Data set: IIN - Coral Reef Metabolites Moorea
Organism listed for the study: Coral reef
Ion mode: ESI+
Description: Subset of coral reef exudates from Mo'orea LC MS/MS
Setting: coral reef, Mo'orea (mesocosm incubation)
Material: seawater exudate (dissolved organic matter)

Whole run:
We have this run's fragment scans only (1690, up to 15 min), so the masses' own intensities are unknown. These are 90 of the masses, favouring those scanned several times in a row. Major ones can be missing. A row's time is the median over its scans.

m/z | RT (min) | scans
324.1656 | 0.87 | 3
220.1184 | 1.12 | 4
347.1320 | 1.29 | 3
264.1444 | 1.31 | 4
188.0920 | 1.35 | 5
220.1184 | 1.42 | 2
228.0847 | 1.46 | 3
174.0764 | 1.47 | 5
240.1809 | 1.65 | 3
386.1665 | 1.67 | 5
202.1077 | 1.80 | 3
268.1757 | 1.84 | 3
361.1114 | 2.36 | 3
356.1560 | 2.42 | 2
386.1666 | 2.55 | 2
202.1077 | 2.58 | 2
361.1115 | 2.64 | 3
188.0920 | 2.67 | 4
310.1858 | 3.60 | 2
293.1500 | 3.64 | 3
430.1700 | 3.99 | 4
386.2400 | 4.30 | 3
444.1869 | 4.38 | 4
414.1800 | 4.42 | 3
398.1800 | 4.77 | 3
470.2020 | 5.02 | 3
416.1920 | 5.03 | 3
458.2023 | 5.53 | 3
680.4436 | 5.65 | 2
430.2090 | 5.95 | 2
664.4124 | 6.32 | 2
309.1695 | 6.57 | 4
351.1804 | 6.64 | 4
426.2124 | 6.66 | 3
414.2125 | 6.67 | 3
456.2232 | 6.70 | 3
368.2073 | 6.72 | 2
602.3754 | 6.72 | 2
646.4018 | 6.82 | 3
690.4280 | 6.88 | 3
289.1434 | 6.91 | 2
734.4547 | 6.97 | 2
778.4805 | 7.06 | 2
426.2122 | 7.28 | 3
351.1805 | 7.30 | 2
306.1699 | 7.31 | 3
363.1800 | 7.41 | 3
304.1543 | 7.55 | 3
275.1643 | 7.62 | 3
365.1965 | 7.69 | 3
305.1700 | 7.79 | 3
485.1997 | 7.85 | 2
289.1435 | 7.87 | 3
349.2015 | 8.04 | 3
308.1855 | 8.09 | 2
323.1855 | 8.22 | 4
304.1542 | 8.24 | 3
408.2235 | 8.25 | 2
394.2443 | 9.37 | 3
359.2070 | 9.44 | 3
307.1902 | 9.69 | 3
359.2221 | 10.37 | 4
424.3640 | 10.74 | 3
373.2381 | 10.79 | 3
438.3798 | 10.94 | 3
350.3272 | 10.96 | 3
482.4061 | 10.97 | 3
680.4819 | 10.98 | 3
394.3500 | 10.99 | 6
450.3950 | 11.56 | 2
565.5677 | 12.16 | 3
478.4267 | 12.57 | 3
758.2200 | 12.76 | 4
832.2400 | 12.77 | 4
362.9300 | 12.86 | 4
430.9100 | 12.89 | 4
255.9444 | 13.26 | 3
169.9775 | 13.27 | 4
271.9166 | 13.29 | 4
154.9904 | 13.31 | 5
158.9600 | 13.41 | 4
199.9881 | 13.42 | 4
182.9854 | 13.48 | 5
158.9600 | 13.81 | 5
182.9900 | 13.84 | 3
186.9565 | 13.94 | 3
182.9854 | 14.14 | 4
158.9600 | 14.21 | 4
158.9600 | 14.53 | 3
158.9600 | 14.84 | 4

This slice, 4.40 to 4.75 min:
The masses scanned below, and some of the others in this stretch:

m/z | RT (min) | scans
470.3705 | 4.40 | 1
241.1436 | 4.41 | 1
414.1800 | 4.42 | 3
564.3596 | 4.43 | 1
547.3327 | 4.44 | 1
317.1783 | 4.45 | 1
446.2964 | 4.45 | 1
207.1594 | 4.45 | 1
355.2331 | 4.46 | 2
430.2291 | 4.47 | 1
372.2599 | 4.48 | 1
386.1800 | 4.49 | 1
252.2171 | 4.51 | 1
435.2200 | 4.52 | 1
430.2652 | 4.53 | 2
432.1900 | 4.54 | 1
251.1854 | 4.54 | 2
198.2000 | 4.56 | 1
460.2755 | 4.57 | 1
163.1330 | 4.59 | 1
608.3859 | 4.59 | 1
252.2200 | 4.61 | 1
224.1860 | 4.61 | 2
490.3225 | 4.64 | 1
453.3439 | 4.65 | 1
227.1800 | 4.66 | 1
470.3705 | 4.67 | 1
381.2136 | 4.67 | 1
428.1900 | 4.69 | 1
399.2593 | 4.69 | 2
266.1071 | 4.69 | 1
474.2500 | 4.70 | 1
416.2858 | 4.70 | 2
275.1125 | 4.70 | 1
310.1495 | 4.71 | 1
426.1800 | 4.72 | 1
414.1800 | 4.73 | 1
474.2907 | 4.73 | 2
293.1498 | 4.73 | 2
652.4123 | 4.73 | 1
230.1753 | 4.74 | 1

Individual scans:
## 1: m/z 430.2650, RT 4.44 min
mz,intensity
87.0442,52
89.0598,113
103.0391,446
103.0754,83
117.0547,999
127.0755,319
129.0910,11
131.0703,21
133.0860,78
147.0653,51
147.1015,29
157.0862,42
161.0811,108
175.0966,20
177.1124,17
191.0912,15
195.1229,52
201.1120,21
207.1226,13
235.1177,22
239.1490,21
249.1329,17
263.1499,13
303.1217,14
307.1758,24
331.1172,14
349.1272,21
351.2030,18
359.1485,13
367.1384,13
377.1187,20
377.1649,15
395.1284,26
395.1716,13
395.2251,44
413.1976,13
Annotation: [M+NH4]+ of C18H36O10; a weak lead is COCCOCCOCCOCCOCCOCCOCCOCC(=O)OC or something close to it. Estimated probability 0.52. Likely class: Carboxylic acids and derivatives.
Assigned peaks:
  87.0442 = C4H7O2+
  89.0598 = C4H9O2+
  103.0391 = C4H7O3+
  103.0754 = C5H11O2+
  117.0547 = C5H9O3+
  127.0755 = C7H11O2+
  133.0860 = C6H13O3+
  147.0653 = C6H11O4+
  157.0862 = C8H13O3+
  161.0811 = C7H13O4+
  195.1229 = C8H19O5+
Candidates for C18H36O10 [M+NH4]+, with the chance of each:
  COCCOCCOCCOCCOCCOCCOCCOCC(=O)OC, p=38%
  COCCOCCOCCOCCOCCOCCOCCOCCC(=O)O, p=12%
  COC(=O)CCOCCOCCOCCOCCOCCOCCOCCO, p=7%
  none of these, p=43%

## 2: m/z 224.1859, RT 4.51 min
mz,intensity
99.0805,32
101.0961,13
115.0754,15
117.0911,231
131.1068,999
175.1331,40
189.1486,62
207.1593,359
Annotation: Ion C10H26NO4+, likely [M+NH4]+ of C10H22O4; structure open. Estimated probability 0.99. Likely class: Organooxygen compounds.
Assigned peaks:
  117.0911 = C6H13O2+
  131.1068 = C7H15O2+
  189.1486 = C10H21O3+ (loss of H2O + NH3)
  207.1593 = C10H23O4+ (loss of NH3)
Candidates for C10H22O4 [M+NH4]+, with the chance of each:
  COCC(C)OCC(C)OCC(C)O, p=8%
  3-[3-(3-methoxypropoxy)propoxy]propan-1-ol, COCCCOCCCOCCCO, p=7%
  1-[1-(2-methoxypropoxy)propan-2-yloxy]propan-2-ol, COC(C)COCC(C)OCC(C)O, p=7%
  1-[2-(2-methoxypropoxy)propoxy]propan-2-ol, COC(C)COC(C)COCC(C)O, p=3%
  none of these, p=75%

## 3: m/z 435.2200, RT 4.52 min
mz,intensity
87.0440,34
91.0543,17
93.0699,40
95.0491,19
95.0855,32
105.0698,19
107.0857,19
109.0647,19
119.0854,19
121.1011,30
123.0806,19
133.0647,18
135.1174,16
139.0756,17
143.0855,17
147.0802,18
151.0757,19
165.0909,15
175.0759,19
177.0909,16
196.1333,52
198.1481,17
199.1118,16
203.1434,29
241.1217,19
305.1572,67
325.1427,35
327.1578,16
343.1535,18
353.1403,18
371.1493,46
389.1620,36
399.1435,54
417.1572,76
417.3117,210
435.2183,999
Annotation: Appears at about the same time as scan 1, and the two masses fit one molecule, C18H36O10, as [M+NH4]+ there and [M+Na]+ here. So this ion is probably C18H36NaO10+.

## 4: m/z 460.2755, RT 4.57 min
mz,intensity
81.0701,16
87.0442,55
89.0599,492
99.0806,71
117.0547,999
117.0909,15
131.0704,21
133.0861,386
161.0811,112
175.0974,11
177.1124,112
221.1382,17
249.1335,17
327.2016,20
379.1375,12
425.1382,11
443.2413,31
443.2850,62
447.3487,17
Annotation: [M+NH4]+ of C19H38O11, probably COC(=O)COCCOCCOCCOCCOCCOCCOCCOCCO. Estimated probability 0.74. Likely class: Carboxylic acids and derivatives.
Assigned peaks:
  87.0442 = C4H7O2+
  89.0599 = C4H9O2+ (*CCOCCO)
  99.0806 = C6H11O+
  117.0547 = C5H9O3+
  133.0861 = C6H13O3+ (*CCOCCOCCO)
  161.0811 = C7H13O4+
  177.1124 = C8H17O4+ (*CCOCCOCCOCCO)
Candidates for C19H38O11 [M+NH4]+, with the chance of each:
  COC(=O)COCCOCCOCCOCCOCCOCCOCCOCCO, p=74%
  O=C(O)CCOCCOCCOCCOCCOCCOCCOCCOCCO, p=5%
  none of these, p=21%

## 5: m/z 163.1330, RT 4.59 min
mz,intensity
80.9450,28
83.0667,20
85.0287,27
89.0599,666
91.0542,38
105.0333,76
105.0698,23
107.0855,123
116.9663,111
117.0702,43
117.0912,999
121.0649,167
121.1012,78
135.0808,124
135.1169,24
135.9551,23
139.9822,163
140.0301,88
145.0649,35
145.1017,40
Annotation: Ion C8H19O3+, likely [M+H]+ of C8H18O3; structure open. Estimated probability 0.97.
Assigned peaks:
  89.0599 = C4H9O2+ (loss of C4H10O)
  117.0912 = C6H13O2+ (loss of C2H6O)
Candidates for C8H18O3 [M+H]+, with the chance of each:
  Diethylene glycol diethyl ether, CCOCCOCCOCC, p=31%
  2,2-diethoxy-1-methoxypropane, CCOC(C)(COC)OCC, p=12%
  1,1,2-triethoxyethane, CCOCC(OCC)OCC, p=5%
  1,1-diethoxy-3-methoxypropane, CCOC(CCOC)OCC, p=3%
  1,1-diethoxy-2-methoxypropane, CCOC(OCC)C(C)OC, p=3%
  none of these, p=46%

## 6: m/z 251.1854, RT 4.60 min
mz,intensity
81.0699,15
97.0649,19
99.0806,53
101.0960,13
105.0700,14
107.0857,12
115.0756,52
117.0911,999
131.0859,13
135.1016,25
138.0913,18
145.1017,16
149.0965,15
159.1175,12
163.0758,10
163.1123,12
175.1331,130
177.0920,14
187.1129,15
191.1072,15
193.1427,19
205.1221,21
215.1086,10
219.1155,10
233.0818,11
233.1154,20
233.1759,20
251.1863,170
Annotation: Ion C12H27O5+, likely [M+H]+ of C12H26O5; structure open. Estimated probability 0.99. Likely class: Organooxygen compounds.
Assigned peaks:
  99.0806 = C6H11O+
  115.0756 = C6H11O2+
  117.0911 = C6H13O2+ (loss of C6H14O3)
  175.1331 = C9H19O3+ (loss of C3H8O2)
  251.1863 = C12H27O5+ (precursor)
Candidates for C12H26O5 [M+H]+, with the chance of each:
  CC(O)COCC(C)OC(C)COCC(C)O, p=29%
  Tetrapropylene glycol, CC(O)COC(C)COC(C)COC(C)CO, p=18%
  CC(O)COC(C)COCC(C)OCC(C)O, p=17%
  1-[2-[2-(2-hydroxypropoxy)propoxy]propoxy]propan-2-ol, CC(O)COCC(C)OCC(C)OCC(C)O, p=9%
  3-[3-[3-(3-hydroxypropoxy)propoxy]propoxy]propan-1-ol, OCCCOCCCOCCCOCCCO, p=9%
  none of these, p=18%

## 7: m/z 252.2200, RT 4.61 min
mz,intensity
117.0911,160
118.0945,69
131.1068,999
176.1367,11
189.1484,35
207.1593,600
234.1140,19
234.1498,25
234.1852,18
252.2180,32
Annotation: Unknown.

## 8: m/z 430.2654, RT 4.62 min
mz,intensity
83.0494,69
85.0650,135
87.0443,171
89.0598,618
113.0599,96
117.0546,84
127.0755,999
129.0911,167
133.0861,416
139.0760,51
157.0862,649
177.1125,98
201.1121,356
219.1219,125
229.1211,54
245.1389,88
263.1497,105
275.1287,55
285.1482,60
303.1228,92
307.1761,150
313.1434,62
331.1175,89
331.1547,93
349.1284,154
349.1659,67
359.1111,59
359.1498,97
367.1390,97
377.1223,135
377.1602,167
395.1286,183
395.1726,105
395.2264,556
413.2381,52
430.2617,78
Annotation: Ion C18H40NO10+, likely [M+NH4]+ of C18H36O10; structure open. Estimated probability 0.96.
Assigned peaks:
  83.0494 = C5H7O+
  85.0650 = C5H9O+
  87.0443 = C4H7O2+
  89.0598 = C4H9O2+
  113.0599 = C6H9O2+
  117.0546 = C5H9O3+
  127.0755 = C7H11O2+
  129.0911 = C7H13O2+
  133.0861 = C6H13O3+
  139.0760 = C8H11O2+
  157.0862 = C8H13O3+
  177.1125 = C8H17O4+
  201.1121 = C10H17O4+
  413.2381 = C18H37O10+ (loss of NH3)
  430.2617 = C18H40NO10+ (precursor)

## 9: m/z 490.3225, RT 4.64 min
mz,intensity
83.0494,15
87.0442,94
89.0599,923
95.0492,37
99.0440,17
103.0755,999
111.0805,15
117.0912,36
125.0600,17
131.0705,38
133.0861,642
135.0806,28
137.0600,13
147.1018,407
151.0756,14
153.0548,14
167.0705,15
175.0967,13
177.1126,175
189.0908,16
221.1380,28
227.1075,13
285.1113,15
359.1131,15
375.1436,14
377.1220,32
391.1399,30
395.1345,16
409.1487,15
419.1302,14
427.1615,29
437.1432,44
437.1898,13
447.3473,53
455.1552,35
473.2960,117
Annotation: [M+NH4]+ of C21H44O11, probably COCCOCCOCCOCCOCCOCCOCCOCCOCCOCCO. Estimated probability 0.75. Likely class: Organooxygen compounds.
Assigned peaks:
  87.0442 = C4H7O2+
  89.0599 = C4H9O2+
  103.0755 = C5H11O2+ (*CCOCCOC)
  133.0861 = C6H13O3+
  147.1018 = C7H15O3+ (*CCOCCOCCOC)
  177.1126 = C8H17O4+
  473.2960 = C21H45O11+ (loss of NH3)
Candidates for C21H44O11 [M+NH4]+, with the chance of each:
  COCCOCCOCCOCCOCCOCCOCCOCCOCCOCCO, p=75%
  none of these, p=25%

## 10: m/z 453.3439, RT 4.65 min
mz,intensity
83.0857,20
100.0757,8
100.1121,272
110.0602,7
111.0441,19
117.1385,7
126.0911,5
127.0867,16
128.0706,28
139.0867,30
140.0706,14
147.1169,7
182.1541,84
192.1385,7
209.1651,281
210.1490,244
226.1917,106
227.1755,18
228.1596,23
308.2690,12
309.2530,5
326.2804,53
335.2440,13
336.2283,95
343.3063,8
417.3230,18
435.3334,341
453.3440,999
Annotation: The ion is C24H45N4O4+. Estimated probability 1.00. Likely class: Lactams.
Assigned peaks:
  83.0857 = C6H11+
  100.1121 = C6H14N+
  111.0441 = C6H7O2+
  127.0867 = C6H11N2O+
  128.0706 = C6H10NO2+
  139.0867 = C7H11N2O+
  140.0706 = C7H10NO2+
  182.1541 = C11H20NO+
  209.1651 = C12H21N2O+
  210.1490 = C12H20NO2+
  226.1917 = C12H24N3O+
  227.1755 = C12H23N2O2+
  228.1596 = C12H22NO3+
  326.2804 = C18H36N3O2+ (loss of C6H9NO2)
  336.2283 = C18H30N3O3+ (loss of C6H15NO)
  417.3230 = C24H41N4O2+ (loss of 2 H2O)
  435.3334 = C24H43N4O3+ (loss of H2O)
  453.3440 = C24H45N4O4+ (precursor)

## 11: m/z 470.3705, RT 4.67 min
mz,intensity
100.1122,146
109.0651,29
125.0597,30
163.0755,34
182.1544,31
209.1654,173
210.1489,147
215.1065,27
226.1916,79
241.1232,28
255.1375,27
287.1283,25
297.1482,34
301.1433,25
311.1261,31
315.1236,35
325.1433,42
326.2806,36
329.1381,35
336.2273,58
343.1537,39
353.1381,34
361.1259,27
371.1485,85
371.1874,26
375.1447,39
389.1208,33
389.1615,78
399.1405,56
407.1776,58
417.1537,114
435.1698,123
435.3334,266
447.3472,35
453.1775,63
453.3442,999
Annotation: The ion is C24H48N5O4+. Another ion of the same compound would help confirm this. Estimated probability 0.92.
Assigned peaks:
  100.1122 = C6H14N+
  209.1654 = C12H21N2O+
  210.1489 = C12H20NO2+
  226.1916 = C12H24N3O+
  435.3334 = C24H43N4O3+ (loss of H2O + NH3)
  453.3442 = C24H45N4O4+ (loss of NH3)

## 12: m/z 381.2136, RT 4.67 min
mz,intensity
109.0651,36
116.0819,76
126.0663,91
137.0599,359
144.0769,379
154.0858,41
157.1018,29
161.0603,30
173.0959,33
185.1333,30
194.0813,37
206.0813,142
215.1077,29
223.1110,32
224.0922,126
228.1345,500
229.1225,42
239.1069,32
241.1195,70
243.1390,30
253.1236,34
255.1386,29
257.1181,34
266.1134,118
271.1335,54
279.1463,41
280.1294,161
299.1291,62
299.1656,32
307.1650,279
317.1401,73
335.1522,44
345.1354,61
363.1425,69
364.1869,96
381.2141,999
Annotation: Ion C18H29N4O5+, likely [M+H]+ of C18H28N4O5; structure open. Estimated probability 0.83.
Assigned peaks:
  109.0651 = C7H9O+
  116.0819 = C4H10N3O+
  126.0663 = C5H8N3O+
  137.0599 = C8H9O2+
  144.0769 = C5H10N3O2+
  154.0858 = C8H12NO2+
  157.1018 = C12H13+
  161.0603 = C10H9O2+
  173.0959 = C12H13O+
  185.1333 = C14H17+ (loss of C4H12N4O5)
  194.0813 = C10H12NO3+ (loss of C8H17N3O2)
  206.0813 = C11H12NO3+ (loss of C7H17N3O2)
  215.1077 = C14H15O2+ (loss of C4H14N4O3)
  224.0922 = C11H14NO4+ (loss of C7H15N3O)
  228.1345 = C10H18N3O3+ (loss of C8H11NO2)
  229.1225 = C15H17O2+ (loss of C3H12N4O3)
  239.1069 = C16H15O2+
  241.1195 = C11H17N2O4+ (loss of C7H12N2O)
  243.1390 = C16H19O2+ (loss of C2H10N4O3)
  257.1181 = C16H17O3+
  266.1134 = C12H16N3O4+ (loss of C6H13NO)
  279.1463 = C13H19N4O3+ (loss of C5H10O2)
  280.1294 = C13H18N3O4+ (loss of C5H11NO)
  307.1650 = C16H23N2O4+ (loss of C2H6N2O)
  364.1869 = C18H26N3O5+ (loss of NH3)
  381.2141 = C18H29N4O5+ (precursor)

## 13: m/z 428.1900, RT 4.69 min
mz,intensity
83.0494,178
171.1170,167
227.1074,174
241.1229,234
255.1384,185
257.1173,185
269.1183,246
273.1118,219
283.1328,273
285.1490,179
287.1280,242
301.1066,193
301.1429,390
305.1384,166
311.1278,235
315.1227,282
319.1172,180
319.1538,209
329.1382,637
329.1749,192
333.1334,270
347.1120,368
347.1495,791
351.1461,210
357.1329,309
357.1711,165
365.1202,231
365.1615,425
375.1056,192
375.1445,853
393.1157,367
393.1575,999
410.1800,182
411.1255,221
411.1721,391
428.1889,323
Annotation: Ion C20H30NO9+, likely [M+NH4]+ of C20H26O9; structure open. Estimated probability 0.97.
Assigned peaks:
  83.0494 = C5H7O+
  171.1170 = C13H15+
  227.1074 = C15H15O2+
  255.1384 = C17H19O2+
  269.1183 = C17H17O3+
  283.1328 = C18H19O3+
  285.1490 = C18H21O3+
  287.1280 = C17H19O4+
  301.1066 = C17H17O5+
  301.1429 = C18H21O4+
  305.1384 = C17H21O5+ (loss of C3H9NO4)
  311.1278 = C19H19O4+
  315.1227 = C18H19O5+
  319.1172 = C17H19O6+
  319.1538 = C18H23O5+ (loss of C2H7NO4)
  329.1382 = C19H21O5+
  333.1334 = C18H21O6+
  347.1120 = C18H19O7+
  347.1495 = C19H23O6+
  357.1329 = C20H21O6+
  365.1615 = C19H25O7+ (loss of CH5NO2)
  375.1445 = C20H23O7+ (loss of 2 H2O + NH3)
  410.1800 = C20H28NO8+ (loss of H2O)
  428.1889 = C20H30NO9+ (precursor)

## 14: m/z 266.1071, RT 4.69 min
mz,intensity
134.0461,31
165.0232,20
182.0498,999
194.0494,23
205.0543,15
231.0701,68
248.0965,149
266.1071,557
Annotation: [M+H]+ of C11H15N5OS, probably CSc1nc(NCC=C(C)CO)c2[nH]cnc2n1. Estimated probability 0.80. Likely class: Imidazopyrimidines.
Assigned peaks:
  182.0498 = C6H8N5S+ (*Nc1nc(SC)nc2nc[nH]c12)
  231.0701 = C11H11N4S+ (loss of H2O + NH3)
  248.0965 = C11H14N5S+ (loss of H2O)
  266.1071 = C11H16N5OS+ (precursor)
Candidates for C11H15N5OS [M+H]+, with the chance of each:
  CSc1nc(NCC=C(C)CO)c2[nH]cnc2n1, p=80%
  none of these, p=20%

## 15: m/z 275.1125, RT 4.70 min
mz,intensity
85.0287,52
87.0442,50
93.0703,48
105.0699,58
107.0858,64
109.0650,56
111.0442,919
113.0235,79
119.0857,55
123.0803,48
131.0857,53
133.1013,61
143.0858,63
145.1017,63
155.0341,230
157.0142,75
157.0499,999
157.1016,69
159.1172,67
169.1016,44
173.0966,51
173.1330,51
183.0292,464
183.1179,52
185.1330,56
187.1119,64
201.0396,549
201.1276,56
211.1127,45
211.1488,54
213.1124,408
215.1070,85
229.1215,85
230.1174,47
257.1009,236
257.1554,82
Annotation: The ion is C12H19O7+. Estimated probability 0.99.
Assigned peaks:
  85.0287 = C4H5O2+ (loss of C8H14O5)
  87.0442 = C4H7O2+ (loss of C8H12O5)
  93.0703 = C7H9+ (loss of C5H10O7)
  105.0699 = C8H9+ (loss of C4H10O7)
  107.0858 = C8H11+ (loss of C4H8O7)
  109.0650 = C7H9O+ (loss of C5H10O6)
  111.0442 = C6H7O2+ (loss of C6H12O5)
  113.0235 = C5H5O3+ (loss of C7H14O4)
  119.0857 = C9H11+ (loss of C3H8O7)
  123.0803 = C8H11O+ (loss of C4H8O6)
  131.0857 = C10H11+
  133.1013 = C10H13+ (loss of C2H6O7)
  143.0858 = C11H11+
  145.1017 = C11H13+
  155.0341 = C7H7O4+ (loss of C5H12O3)
  157.0142 = C6H5O5+ (loss of C6H14O2)
  157.0499 = C7H9O4+ (loss of C5H10O3)
  201.0396 = C8H9O6+ (loss of C4H10O)
  213.1124 = C11H17O4+ (loss of CH2O3)

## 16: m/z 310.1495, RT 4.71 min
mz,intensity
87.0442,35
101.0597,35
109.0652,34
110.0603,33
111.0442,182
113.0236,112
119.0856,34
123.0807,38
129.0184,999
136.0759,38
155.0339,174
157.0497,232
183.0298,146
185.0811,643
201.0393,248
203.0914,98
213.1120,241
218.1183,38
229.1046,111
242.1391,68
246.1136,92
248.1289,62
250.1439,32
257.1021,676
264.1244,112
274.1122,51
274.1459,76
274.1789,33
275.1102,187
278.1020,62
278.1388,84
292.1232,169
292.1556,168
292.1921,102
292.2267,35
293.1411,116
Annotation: Ion C12H24NO8+, likely [M+NH4]+ of C12H20O8; structure open. Estimated probability 0.97. Likely class: Carboxylic acids and derivatives.
Assigned peaks:
  111.0442 = C6H7O2+
  113.0236 = C5H5O3+
  129.0184 = C5H5O4+
  155.0339 = C7H7O4+
  157.0497 = C7H9O4+
  185.0811 = C9H13O4+
  203.0914 = C9H15O5+ (loss of C3H9NO3)
  213.1120 = C11H17O4+
  257.1021 = C12H17O6+ (loss of 2 H2O + NH3)

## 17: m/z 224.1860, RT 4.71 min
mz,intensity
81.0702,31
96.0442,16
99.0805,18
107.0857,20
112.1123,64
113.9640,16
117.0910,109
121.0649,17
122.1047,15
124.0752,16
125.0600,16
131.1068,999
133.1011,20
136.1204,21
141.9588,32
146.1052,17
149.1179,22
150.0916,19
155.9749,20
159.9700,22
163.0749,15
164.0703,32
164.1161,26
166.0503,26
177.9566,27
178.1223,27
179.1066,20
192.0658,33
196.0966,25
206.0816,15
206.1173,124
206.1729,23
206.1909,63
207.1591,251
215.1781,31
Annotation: Ion C10H26NO4+, likely [M+NH4]+ of C10H22O4; structure open. Estimated probability 0.96. Likely class: Organooxygen compounds.
Assigned peaks:
  117.0910 = C6H13O2+
  131.1068 = C7H15O2+
  207.1591 = C10H23O4+ (loss of NH3)
Candidates for C10H22O4 [M+NH4]+, with the chance of each:
  COCC(C)OCC(C)OCC(C)O, p=19%
  1-[1-(2-methoxypropoxy)propan-2-yloxy]propan-2-ol, COC(C)COCC(C)OCC(C)O, p=5%
  3-[3-(3-methoxypropoxy)propoxy]propan-1-ol, COCCCOCCCOCCCO, p=4%
  1-[2-(2-methoxypropoxy)propoxy]propan-2-ol, COC(C)COC(C)COCC(C)O, p=4%
  none of these, p=68%

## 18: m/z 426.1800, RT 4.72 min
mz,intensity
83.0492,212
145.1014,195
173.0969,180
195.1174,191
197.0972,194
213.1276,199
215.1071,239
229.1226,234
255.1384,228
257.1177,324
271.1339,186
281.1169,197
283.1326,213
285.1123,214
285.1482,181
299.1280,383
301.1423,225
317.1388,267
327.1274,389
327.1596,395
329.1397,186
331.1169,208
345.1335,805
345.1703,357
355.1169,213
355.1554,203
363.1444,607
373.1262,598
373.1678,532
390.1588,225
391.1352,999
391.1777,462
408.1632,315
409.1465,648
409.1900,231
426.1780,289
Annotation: Neutral losses: 2 H2O to 390.1588. Fragments with one fitting formula: 145.1014 C11H13+, 83.0492 C5H7O+.

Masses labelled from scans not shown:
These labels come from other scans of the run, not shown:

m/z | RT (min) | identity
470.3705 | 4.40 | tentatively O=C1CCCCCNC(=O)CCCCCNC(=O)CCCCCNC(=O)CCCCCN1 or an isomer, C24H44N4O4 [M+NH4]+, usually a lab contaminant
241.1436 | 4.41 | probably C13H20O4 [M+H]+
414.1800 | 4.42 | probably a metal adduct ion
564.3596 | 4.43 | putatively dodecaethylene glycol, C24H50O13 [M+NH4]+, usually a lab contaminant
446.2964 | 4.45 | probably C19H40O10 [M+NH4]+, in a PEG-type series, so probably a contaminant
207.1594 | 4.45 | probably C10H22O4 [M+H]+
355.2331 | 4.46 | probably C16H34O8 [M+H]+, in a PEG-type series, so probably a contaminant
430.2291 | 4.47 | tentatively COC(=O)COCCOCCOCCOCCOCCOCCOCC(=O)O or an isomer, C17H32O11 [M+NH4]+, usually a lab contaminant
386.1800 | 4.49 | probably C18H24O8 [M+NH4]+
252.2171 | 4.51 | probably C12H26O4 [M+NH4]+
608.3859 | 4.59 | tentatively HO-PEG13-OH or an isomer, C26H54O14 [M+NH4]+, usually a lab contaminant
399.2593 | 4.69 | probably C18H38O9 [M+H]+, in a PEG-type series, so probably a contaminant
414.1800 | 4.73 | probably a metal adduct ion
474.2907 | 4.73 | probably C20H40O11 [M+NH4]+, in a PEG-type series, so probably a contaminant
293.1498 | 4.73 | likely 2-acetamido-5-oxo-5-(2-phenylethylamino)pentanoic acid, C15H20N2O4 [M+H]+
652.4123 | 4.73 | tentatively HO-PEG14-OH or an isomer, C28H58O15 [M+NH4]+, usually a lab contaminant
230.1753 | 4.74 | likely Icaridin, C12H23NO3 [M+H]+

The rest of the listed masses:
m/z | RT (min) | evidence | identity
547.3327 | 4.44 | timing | probably [M+H]+ of the molecule that gives 564.3596 (putatively dodecaethylene glycol), usually a lab contaminant
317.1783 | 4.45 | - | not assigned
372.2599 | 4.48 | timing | probably [M+NH4]+ of the molecule that gives 355.2331 (C16H34O8), in a PEG-type series, so probably a contaminant
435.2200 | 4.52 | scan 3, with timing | probably [M+Na]+ of the molecule that gives 430.2652 (tentatively COCCOCCOCCOCCOCCOCCOCCOCC(=O)OC or an isomer), usually a lab contaminant
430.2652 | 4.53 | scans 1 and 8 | tentatively COCCOCCOCCOCCOCCOCCOCCOCC(=O)OC or an isomer, C18H36O10 [M+NH4]+, usually a lab contaminant
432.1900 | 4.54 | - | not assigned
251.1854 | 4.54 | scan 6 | probably C12H26O5 [M+H]+
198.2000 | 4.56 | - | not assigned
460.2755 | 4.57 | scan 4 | likely COC(=O)COCCOCCOCCOCCOCCOCCOCCOCCO, C19H38O11 [M+NH4]+, usually a lab contaminant
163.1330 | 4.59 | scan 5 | probably C8H18O3 [M+H]+
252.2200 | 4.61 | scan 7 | not assigned
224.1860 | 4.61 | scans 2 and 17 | probably C10H22O4 [M+NH4]+
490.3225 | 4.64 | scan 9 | likely COCCOCCOCCOCCOCCOCCOCCOCCOCCOCCO, C21H44O11 [M+NH4]+, usually a lab contaminant
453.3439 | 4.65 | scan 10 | C24H45N4O4+
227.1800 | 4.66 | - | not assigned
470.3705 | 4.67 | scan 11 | probably C24H48N5O4+
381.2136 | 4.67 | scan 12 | probably C18H28N4O5 [M+H]+
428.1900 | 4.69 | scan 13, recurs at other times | probably C20H26O9 [M+NH4]+ (perhaps background, or a peak's tail)
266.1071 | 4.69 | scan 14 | likely CSc1nc(NCC=C(C)CO)c2[nH]cnc2n1, C11H15N5OS [M+H]+
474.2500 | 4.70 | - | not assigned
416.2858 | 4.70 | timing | probably [M+NH4]+ of the molecule that gives 399.2593 (C18H38O9), in a PEG-type series, so probably a contaminant
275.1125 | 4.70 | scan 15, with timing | probably [M+H-H2O]+ of the molecule that gives 310.1495 (C12H20O8)
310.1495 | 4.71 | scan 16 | probably C12H20O8 [M+NH4]+
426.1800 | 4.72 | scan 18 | not assigned

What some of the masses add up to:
- At 4.43 min, 2 masses probably come from one molecule, putatively dodecaethylene glycol (C24H50O13), usually a lab contaminant: 564.3596 [M+NH4]+ and 547.3327 [M+H]+.
- At 4.46 min, 2 masses probably come from one molecule, C16H34O8, in a PEG-type series, so probably a contaminant: 355.2331 [M+H]+ and 372.2599 [M+NH4]+.
- At 4.53 min, 2 masses probably come from one molecule, tentatively COCCOCCOCCOCCOCCOCCOCCOCC(=O)OC or an isomer (C18H36O10), usually a lab contaminant: 430.2652 [M+NH4]+ and 435.2200 [M+Na]+.
- At 4.69 min, 2 masses probably come from one molecule, C18H38O9, in a PEG-type series, so probably a contaminant: 399.2593 [M+H]+ and 416.2858 [M+NH4]+.
- At 4.71 min, 2 masses probably come from one molecule, C12H20O8: 310.1495 [M+NH4]+ and 275.1125 [M+H-H2O]+.